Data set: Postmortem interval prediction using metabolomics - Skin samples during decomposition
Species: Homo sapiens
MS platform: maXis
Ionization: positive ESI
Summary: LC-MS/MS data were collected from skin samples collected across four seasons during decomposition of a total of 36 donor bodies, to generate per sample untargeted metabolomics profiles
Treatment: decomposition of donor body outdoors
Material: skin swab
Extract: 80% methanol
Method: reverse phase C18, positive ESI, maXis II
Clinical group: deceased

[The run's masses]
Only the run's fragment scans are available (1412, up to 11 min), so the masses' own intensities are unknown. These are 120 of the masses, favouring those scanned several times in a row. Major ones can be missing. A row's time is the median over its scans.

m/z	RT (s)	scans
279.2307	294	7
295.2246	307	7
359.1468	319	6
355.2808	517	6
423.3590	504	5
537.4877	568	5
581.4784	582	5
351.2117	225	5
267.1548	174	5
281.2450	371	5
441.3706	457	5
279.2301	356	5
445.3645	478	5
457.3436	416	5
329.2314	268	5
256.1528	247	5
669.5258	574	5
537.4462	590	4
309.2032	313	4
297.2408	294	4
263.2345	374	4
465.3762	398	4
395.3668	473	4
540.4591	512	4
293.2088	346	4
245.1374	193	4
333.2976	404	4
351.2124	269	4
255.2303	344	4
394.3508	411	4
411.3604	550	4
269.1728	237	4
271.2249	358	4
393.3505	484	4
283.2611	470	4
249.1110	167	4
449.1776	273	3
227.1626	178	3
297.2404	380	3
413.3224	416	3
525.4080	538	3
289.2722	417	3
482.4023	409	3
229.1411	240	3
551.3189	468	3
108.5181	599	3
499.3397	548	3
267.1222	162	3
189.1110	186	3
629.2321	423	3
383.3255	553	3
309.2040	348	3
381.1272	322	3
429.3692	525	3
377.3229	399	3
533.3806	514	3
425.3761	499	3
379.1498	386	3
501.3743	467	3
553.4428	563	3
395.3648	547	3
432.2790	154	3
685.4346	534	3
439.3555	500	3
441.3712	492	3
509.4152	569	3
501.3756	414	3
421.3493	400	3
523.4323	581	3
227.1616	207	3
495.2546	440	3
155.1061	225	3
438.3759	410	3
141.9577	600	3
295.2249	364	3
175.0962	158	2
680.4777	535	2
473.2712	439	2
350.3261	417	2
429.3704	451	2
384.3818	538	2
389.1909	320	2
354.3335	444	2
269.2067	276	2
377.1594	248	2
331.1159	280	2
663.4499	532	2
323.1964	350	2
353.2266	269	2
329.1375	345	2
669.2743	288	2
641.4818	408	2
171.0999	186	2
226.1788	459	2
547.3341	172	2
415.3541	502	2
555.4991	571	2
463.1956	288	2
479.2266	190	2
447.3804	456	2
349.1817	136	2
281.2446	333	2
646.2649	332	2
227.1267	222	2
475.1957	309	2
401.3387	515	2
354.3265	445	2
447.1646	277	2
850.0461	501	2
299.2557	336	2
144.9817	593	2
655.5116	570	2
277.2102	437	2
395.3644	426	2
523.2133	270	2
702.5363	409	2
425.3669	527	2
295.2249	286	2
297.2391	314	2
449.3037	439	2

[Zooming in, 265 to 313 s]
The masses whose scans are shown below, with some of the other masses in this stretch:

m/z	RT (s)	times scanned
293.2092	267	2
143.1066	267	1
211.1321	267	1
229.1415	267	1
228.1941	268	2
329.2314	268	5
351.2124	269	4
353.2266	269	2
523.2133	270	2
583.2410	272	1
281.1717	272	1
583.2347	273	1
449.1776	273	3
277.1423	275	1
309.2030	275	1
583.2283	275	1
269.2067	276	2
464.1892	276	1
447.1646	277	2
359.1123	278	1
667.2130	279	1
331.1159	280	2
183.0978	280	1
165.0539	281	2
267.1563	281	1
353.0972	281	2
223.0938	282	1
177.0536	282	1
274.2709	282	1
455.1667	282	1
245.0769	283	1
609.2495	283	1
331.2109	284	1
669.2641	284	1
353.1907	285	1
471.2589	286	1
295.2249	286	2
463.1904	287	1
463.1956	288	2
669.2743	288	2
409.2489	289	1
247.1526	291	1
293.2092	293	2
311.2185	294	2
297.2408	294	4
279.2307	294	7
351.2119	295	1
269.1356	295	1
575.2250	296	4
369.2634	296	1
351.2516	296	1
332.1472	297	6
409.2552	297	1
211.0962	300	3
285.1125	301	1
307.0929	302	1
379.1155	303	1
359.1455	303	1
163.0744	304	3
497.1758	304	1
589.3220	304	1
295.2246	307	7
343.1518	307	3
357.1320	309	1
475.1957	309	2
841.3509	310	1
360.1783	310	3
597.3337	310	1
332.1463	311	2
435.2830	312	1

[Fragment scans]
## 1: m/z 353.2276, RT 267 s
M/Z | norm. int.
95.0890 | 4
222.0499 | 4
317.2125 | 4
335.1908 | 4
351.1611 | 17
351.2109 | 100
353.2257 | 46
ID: Best ion formula, uncertain: C20H33O5+. This scan alone may not settle the call. Much of the strong signal is not assigned to this ion.

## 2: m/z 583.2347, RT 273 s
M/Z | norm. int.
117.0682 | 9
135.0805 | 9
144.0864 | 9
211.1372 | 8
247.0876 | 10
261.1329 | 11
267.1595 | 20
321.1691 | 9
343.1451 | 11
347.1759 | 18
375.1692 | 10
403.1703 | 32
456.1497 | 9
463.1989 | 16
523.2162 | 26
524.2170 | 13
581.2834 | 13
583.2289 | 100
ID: Mass differences fit C2H4O2 to 523.2162, C6H12O6 to 403.1703. Formula: undetermined. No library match.

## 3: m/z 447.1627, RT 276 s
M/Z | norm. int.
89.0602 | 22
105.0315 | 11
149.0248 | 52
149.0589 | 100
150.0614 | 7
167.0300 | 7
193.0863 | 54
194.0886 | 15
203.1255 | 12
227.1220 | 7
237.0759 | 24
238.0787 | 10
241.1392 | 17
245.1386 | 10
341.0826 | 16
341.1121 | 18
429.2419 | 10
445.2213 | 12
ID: Best ion formula, uncertain: C23H27O9+. This ion alone may not settle the call. Estimated probability 0.65.
Annotated peaks:
  245.1386 C12H21O5+
  237.0759 C12H13O5+
  193.0863 C11H13O3+
  149.0589 C9H9O2+
  149.0248 C8H5O3+
  89.0602 C4H9O2+

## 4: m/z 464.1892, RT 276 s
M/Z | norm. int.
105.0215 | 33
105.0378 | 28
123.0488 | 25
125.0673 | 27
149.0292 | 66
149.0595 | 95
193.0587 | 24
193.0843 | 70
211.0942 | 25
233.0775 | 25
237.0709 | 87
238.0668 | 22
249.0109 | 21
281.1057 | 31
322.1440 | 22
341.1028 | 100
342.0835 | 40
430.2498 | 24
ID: Best ion formula, uncertain: C23H30NO9+. This scan alone may not settle the call. Estimated probability 0.77.
Annotated peaks:
  342.0835 C14H16NO9+
  322.1440 C20H20NO3+
  193.0843 C11H13O3+
  149.0595 C9H9O2+

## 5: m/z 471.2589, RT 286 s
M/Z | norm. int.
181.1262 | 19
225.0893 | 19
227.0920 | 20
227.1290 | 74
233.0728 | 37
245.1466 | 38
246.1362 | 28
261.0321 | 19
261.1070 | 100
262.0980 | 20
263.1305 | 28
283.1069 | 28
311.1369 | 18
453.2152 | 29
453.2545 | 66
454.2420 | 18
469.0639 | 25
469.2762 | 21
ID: Formula: undetermined. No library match.

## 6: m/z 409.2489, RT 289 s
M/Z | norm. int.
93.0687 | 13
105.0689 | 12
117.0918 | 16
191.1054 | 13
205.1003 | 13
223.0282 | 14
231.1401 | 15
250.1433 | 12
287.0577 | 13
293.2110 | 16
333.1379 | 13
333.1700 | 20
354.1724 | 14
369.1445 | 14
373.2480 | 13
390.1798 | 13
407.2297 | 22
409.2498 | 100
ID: Ranked ion formulas (unconfirmed): C25H33N2O3+ 0.11. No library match.

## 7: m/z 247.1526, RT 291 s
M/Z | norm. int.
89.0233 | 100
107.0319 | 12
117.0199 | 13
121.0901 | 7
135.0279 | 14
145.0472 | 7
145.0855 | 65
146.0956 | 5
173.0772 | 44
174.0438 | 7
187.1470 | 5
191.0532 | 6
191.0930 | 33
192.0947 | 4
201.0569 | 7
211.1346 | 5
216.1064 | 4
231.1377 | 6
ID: Ion C12H23O5+, likely [M+H]+ of C12H22O5; structure open. This scan alone may not settle the call. Estimated probability 0.93.
Ranked candidates for C12H22O5 [M+H]+:
  dibutyl (s)-malate, CCCCOC(=O)CC(O)C(=O)OCCCC (0.17)
  butyl 2-(2-butoxy-2-oxoethoxy)acetate, CCCCOC(=O)COCC(=O)OCCCC (0.05)
  something else (0.78)
Annotated peaks:
  211.1346 C12H19O3+
  191.0930 C8H15O5+
  145.0855 C7H13O3+
  135.0279 C4H7O5+
  117.0199 C4H5O4+
  89.0233 C3H5O3+

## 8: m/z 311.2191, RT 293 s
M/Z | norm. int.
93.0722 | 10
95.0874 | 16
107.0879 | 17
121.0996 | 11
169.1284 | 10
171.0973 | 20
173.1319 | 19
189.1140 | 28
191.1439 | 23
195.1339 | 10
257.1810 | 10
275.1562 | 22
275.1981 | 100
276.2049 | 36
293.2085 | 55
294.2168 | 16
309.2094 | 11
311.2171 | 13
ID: Ion C18H31O4+, likely [M+H]+ of C18H30O4; structure open. This scan alone may not settle the call. Estimated probability 0.74.
Annotated peaks:
  293.2085 C18H29O3+
  275.1981 C18H27O2+
  191.1439 C13H19O+
  189.1140 C9H17O4+
  121.0996 C9H13+

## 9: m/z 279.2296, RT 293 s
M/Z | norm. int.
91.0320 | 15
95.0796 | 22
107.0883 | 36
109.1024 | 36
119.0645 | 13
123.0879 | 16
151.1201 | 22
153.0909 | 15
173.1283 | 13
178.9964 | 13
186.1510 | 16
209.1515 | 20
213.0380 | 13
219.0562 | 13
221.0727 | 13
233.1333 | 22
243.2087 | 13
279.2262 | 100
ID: Mass differences fit 2 H2O to 243.2087. Formula: undetermined. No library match.

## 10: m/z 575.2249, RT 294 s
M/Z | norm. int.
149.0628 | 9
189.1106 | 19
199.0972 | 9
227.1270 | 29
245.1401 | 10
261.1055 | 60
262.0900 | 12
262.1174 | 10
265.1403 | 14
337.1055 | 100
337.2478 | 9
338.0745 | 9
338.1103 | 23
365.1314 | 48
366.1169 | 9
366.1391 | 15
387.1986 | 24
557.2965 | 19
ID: Ion C31H36NaO9+, likely [M+Na]+ of C31H36O9; structure open. This scan alone may not settle the call. Estimated probability 0.74.
Annotated peaks:
  265.1403 C13H22NaO4+
  245.1401 C12H21O5+
  199.0972 C10H15O4+
  189.1106 C9H17O4+

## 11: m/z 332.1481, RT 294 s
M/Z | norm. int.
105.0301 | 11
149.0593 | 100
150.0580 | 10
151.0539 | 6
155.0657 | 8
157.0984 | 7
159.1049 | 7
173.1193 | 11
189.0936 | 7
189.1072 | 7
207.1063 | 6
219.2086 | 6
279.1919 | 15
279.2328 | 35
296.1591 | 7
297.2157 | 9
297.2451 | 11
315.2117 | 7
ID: Best ion formula, uncertain: C18H22NO5+. Estimated probability 0.57.
Ranked candidates for C18H18O5 [M+NH4]+:
  Diethylene glycol dibenzoate, O=C(OCCOCCOC(=O)c1ccccc1)c1ccccc1 (0.18)
  something else (0.82)
Annotated peaks:
  151.0539 C12H7+
  149.0593 C9H9O2+

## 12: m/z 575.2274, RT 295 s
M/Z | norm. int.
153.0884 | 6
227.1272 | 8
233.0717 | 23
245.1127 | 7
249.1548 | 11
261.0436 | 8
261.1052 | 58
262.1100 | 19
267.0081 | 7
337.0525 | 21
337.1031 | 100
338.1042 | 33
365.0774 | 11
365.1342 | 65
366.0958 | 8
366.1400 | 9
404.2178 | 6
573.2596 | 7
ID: Ion C31H36NaO9+, likely [M+Na]+ of C31H36O9; structure open. This scan alone may not settle the call. Estimated probability 0.71.
Annotated peaks:
  365.1342 C20H22NaO5+
  337.1031 C18H18NaO5+
  245.1127 C13H18NaO3+
  153.0884 C7H14NaO2+

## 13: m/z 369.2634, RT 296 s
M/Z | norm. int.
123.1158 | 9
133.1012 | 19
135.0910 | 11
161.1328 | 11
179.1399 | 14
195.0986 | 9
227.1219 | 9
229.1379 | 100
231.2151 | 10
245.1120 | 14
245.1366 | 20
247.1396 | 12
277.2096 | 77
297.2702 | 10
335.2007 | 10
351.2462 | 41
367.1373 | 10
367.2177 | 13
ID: Best ion formula, uncertain: C21H37O5+. This scan alone may not settle the call. Much of the strong signal is not assigned to this ion.

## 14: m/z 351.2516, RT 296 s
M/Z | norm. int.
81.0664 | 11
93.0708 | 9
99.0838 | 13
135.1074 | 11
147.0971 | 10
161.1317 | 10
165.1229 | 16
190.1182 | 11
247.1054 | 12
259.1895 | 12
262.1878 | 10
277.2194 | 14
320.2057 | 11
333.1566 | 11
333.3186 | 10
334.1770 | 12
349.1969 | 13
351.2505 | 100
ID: Best ion formula, uncertain: C21H35O4+. This scan alone may not settle the call.

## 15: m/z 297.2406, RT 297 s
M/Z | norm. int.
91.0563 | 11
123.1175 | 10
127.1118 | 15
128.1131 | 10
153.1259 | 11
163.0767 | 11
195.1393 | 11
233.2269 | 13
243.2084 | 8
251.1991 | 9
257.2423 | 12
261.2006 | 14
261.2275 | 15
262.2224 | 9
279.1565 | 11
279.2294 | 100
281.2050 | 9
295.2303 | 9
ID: Best ion formula, uncertain: C18H33O3+. Estimated probability 0.88.
Annotated peaks:
  279.2294 C18H31O2+
  251.1991 C16H27O2+
  243.2084 C18H27+
  233.2269 C17H29+
  195.1393 C12H19O2+
  153.1259 C10H17O+
  127.1118 C8H15O+
  123.1175 C9H15+

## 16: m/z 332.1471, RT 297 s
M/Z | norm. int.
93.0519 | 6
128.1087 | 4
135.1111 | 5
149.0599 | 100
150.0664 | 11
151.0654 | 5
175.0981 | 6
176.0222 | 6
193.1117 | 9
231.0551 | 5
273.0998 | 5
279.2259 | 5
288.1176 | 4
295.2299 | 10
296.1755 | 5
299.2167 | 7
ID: Best ion formula, uncertain: C18H22NO5+. This scan alone may not settle the call. Estimated probability 0.89.
Annotated peaks:
  175.0981 C8H15O4+
  149.0599 C9H9O2+
  128.1087 C7H14NO+

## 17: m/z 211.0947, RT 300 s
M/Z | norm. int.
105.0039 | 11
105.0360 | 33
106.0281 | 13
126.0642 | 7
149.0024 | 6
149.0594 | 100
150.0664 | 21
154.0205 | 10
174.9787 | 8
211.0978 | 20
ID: Likely 2-(2-Hydroxyethoxy)ethyl benzoate, O=C(OCCOCCO)c1ccccc1 (C11H14O4, [M+H]+). This scan alone may not settle the call. Estimated probability 0.77.
Ranked candidates for C11H14O4 [M+H]+:
  2-(2-Hydroxyethoxy)ethyl benzoate, O=C(OCCOCCO)c1ccccc1 (0.77)
  something else (0.23)
Annotated peaks:
  211.0978 C11H15O4+ (precursor)
  149.0594 C9H9O2+

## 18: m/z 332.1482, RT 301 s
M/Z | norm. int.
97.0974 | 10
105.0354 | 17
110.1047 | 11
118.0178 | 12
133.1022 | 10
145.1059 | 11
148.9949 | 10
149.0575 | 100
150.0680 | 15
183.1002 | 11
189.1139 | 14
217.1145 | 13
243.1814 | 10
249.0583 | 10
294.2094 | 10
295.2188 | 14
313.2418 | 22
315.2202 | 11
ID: Best ion formula, uncertain: C18H22NO5+. Much of the strong signal is not assigned to this ion.

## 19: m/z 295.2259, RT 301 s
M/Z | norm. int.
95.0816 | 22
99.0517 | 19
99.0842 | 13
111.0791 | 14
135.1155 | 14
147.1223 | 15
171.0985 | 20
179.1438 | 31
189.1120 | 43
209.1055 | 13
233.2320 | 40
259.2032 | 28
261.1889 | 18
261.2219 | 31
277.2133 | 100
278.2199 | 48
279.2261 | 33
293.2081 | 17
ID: Best ion formula, uncertain: C18H31O3+. Much of the strong signal is not assigned to this ion.

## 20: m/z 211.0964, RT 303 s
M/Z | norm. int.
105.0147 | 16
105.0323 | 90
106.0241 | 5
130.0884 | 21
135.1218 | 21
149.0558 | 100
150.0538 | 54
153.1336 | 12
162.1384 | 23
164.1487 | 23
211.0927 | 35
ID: Best ion formula, uncertain: C11H15O4+. This scan alone may not settle the call. Much of the strong signal is not assigned to this ion.

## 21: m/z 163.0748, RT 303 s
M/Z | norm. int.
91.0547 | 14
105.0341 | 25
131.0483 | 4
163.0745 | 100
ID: Ion C10H11O2+, likely [M+H]+ of C10H10O2; structure open. Estimated probability 0.90.
Ranked candidates for C10H10O2 [M+H]+:
  [6-(2-methoxyethenyl)cyclohexa-2,4-dien-1-ylidene]methanone, COC=CC1C=CC=CC1=C=O (0.26)
  Benzoylacetone, CC(=O)CC(=O)c1ccccc1 (0.15)
  3-methoxy-2H-chromene, COC1=Cc2ccccc2OC1 (0.11)
  Allyl benzoate, C=CCOC(=O)c1ccccc1 (0.11)
  something else (0.37)
Annotated peaks:
  163.0745 C10H11O2+ (precursor)
  131.0483 C9H7O+
  105.0341 C7H5O+
  91.0547 C7H7+

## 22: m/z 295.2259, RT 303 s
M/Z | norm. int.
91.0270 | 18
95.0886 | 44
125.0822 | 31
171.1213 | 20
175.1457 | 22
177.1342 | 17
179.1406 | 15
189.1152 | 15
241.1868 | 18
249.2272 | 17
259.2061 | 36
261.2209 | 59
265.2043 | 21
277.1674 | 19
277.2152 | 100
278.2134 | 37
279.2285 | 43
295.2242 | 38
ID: Composition C18H31O3+; not identified further. Much of the strong signal is not assigned to this ion.

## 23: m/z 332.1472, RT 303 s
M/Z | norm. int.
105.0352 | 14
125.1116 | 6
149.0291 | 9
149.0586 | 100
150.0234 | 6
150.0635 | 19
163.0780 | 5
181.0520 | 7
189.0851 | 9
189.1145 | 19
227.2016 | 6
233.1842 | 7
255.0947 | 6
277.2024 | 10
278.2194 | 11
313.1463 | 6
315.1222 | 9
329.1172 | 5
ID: Best ion formula, uncertain: C18H22NO5+. Estimated probability 0.54.
Ranked candidates for C18H18O5 [M+NH4]+:
  Diethylene glycol dibenzoate, O=C(OCCOCCOC(=O)c1ccccc1)c1ccccc1 (0.17)
  something else (0.83)
Annotated peaks:
  315.1222 C18H19O5+
  149.0586 C9H9O2+
  105.0352 C7H5O+

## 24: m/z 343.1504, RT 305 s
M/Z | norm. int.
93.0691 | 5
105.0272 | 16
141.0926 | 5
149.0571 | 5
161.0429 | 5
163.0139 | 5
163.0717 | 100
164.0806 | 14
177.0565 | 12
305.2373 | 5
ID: Composition C20H23O5+; not identified further. This scan alone may not settle the call. Much of the strong signal is not assigned to this ion.

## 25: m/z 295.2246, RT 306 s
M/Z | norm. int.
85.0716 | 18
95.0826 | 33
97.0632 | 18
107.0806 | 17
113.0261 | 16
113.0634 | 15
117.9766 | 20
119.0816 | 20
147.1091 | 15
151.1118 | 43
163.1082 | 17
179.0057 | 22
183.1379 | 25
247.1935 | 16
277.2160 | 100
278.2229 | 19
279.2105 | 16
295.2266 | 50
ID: Best ion formula, uncertain: C18H31O3+. Much of the strong signal is not assigned to this ion.

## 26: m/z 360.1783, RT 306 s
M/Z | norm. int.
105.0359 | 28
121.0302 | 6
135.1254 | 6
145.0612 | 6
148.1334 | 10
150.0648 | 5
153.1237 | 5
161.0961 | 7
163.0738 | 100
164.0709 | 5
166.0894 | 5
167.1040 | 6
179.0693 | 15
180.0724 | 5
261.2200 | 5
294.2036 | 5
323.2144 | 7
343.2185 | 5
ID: Best ion formula, uncertain: C20H26NO5+. This scan alone may not settle the call. Estimated probability 0.80.
Annotated peaks:
  179.0693 C10H11O3+
  164.0709 C9H10NO2+
  163.0738 C10H11O2+
  161.0961 C11H13O+
  148.1334 C7H18NO2+
  121.0302 C7H5O2+

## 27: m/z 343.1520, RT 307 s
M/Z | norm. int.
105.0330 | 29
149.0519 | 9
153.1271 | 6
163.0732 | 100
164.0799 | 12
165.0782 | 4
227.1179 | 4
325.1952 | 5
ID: Composition C20H23O5+; not identified further. This scan alone may not settle the call. Much of the strong signal is not assigned to this ion.

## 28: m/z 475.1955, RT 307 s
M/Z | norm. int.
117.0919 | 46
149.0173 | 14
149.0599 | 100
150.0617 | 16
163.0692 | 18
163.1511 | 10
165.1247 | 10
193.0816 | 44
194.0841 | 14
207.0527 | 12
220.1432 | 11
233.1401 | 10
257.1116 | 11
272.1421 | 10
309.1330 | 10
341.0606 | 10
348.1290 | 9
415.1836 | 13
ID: Best ion formula, uncertain: C25H31O9+. This ion alone may not settle the call.

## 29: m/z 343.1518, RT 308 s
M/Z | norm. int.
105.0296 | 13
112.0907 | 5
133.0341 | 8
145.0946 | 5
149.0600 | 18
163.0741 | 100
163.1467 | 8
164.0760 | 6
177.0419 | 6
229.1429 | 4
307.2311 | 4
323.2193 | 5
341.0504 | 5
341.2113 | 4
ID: Likely Di(propylene glycol) dibenzoate, CC(COCC(C)OC(=O)c1ccccc1)OC(=O)c1ccccc1 (C20H22O5, [M+H]+). Estimated probability 0.83.
Ranked candidates for C20H22O5 [M+H]+:
  Di(propylene glycol) dibenzoate, CC(COCC(C)OC(=O)c1ccccc1)OC(=O)c1ccccc1 (0.83)
  2-(2-benzoyloxypropoxy)propyl benzoate, CC(COC(=O)c1ccccc1)OCC(C)OC(=O)c1ccccc1 (0.03)
  something else (0.14)
Annotated peaks:
  163.1467 C12H19+
  163.0741 C10H11O2+
  149.0600 C9H9O2+

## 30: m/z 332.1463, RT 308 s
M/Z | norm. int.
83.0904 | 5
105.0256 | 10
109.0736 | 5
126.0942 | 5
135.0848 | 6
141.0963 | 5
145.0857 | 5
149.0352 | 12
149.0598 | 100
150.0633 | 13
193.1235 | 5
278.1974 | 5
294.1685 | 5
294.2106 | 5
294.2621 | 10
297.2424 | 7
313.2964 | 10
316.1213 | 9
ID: Ion C18H22NO5+, likely [M+NH4]+ of C18H18O5; structure open. This scan alone may not settle the call. Estimated probability 0.71.
Ranked candidates for C18H18O5 [M+NH4]+:
  Diethylene glycol dibenzoate, O=C(OCCOCCOC(=O)c1ccccc1)c1ccccc1 (0.32)
  something else (0.68)
Annotated peaks:
  316.1213 C17H18NO5+
  193.1235 C12H17O2+
  149.0598 C9H9O2+
  145.0857 C7H13O3+

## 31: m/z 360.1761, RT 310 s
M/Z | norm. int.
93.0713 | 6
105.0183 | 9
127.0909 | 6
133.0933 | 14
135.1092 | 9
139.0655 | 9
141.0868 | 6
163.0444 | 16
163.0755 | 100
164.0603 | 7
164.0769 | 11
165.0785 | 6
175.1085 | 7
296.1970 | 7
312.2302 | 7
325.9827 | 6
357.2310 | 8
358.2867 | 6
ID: Best ion formula, uncertain: C20H26NO5+. This scan alone may not settle the call. Estimated probability 0.83.
Annotated peaks:
  163.0755 C10H11O2+
  105.0183 C3H5O4+
  93.0713 C7H9+

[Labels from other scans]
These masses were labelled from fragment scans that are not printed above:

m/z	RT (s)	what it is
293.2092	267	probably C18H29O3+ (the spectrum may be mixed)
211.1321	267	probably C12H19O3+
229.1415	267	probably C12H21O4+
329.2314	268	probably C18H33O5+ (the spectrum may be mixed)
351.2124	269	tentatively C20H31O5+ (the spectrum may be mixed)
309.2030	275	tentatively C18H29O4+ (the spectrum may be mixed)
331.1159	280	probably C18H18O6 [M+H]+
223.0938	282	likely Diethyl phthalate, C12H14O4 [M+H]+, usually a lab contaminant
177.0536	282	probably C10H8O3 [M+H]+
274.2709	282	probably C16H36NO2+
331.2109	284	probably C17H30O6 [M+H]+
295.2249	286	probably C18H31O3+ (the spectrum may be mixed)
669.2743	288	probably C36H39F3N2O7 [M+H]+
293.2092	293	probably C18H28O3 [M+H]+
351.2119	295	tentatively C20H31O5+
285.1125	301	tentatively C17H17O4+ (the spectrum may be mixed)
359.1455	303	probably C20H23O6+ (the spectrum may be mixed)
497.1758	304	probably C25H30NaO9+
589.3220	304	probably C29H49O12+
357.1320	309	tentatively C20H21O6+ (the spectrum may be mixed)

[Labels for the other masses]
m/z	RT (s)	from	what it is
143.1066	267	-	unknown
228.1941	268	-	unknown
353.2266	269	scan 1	tentatively C20H33O5+ (the spectrum may be mixed)
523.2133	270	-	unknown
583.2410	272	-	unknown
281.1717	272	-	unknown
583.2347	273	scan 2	unknown
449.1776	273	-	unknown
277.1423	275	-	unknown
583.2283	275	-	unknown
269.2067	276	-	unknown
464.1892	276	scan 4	tentatively C23H30NO9+
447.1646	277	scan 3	tentatively C23H27O9+
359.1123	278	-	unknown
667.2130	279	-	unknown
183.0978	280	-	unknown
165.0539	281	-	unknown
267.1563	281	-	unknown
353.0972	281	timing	probably [M+Na]+ of the molecule that gives 331.1159 (C18H18O6)
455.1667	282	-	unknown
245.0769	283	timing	probably [M+Na]+ of the molecule that gives 223.0938 (likely Diethyl phthalate), usually a lab contaminant
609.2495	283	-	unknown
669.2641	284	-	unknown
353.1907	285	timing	probably [M+Na]+ of the molecule that gives 331.2109 (C17H30O6)
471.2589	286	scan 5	unknown
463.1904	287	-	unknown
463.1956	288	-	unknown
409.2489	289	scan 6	unknown
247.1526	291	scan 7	probably C12H22O5 [M+H]+
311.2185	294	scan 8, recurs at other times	probably C18H30O4 [M+H]+ (perhaps background, or a peak's tail)
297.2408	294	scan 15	tentatively C18H33O3+
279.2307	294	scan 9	unknown
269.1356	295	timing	probably [M+Na]+ of the molecule that gives 247.1526 (C12H22O5)
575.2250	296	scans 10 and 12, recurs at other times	probably C31H36O9 [M+Na]+ (perhaps background, or a peak's tail)
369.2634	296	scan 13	tentatively C21H37O5+ (the spectrum may be mixed)
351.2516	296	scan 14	tentatively C21H35O4+
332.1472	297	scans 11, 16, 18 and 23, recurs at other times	tentatively C18H22NO5+ (perhaps background, or a peak's tail)
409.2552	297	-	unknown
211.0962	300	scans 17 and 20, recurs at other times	likely 2-(2-Hydroxyethoxy)ethyl benzoate, C11H14O4 [M+H]+, usually a lab contaminant (perhaps background, or a peak's tail)
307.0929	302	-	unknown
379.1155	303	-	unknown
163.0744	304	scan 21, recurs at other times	probably C10H10O2 [M+H]+ (perhaps background, or a peak's tail)
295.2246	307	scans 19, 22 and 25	tentatively C18H31O3+ (the spectrum may be mixed)
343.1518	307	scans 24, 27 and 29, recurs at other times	likely Di(propylene glycol) dibenzoate, C20H22O5 [M+H]+, usually a lab contaminant (perhaps background, or a peak's tail)
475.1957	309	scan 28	tentatively C25H31O9+
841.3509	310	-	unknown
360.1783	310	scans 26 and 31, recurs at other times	tentatively C20H26NO5+ (perhaps background, or a peak's tail)
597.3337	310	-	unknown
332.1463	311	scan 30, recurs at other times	probably C18H18O5 [M+NH4]+ (perhaps background, or a peak's tail)
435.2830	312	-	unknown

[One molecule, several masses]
- At 280 s, 2 masses probably come from one molecule, C18H18O6: 331.1159 [M+H]+ and 353.0972 [M+Na]+.
- At 282 s, 2 masses probably come from one molecule, likely Diethyl phthalate (C12H14O4), usually a lab contaminant: 223.0938 [M+H]+ and 245.0769 [M+Na]+.
- At 284 s, 2 masses probably come from one molecule, C17H30O6: 331.2109 [M+H]+ and 353.1907 [M+Na]+.
- At 291 s, 2 masses probably come from one molecule, C12H22O5: 247.1526 [M+H]+ and 269.1356 [M+Na]+.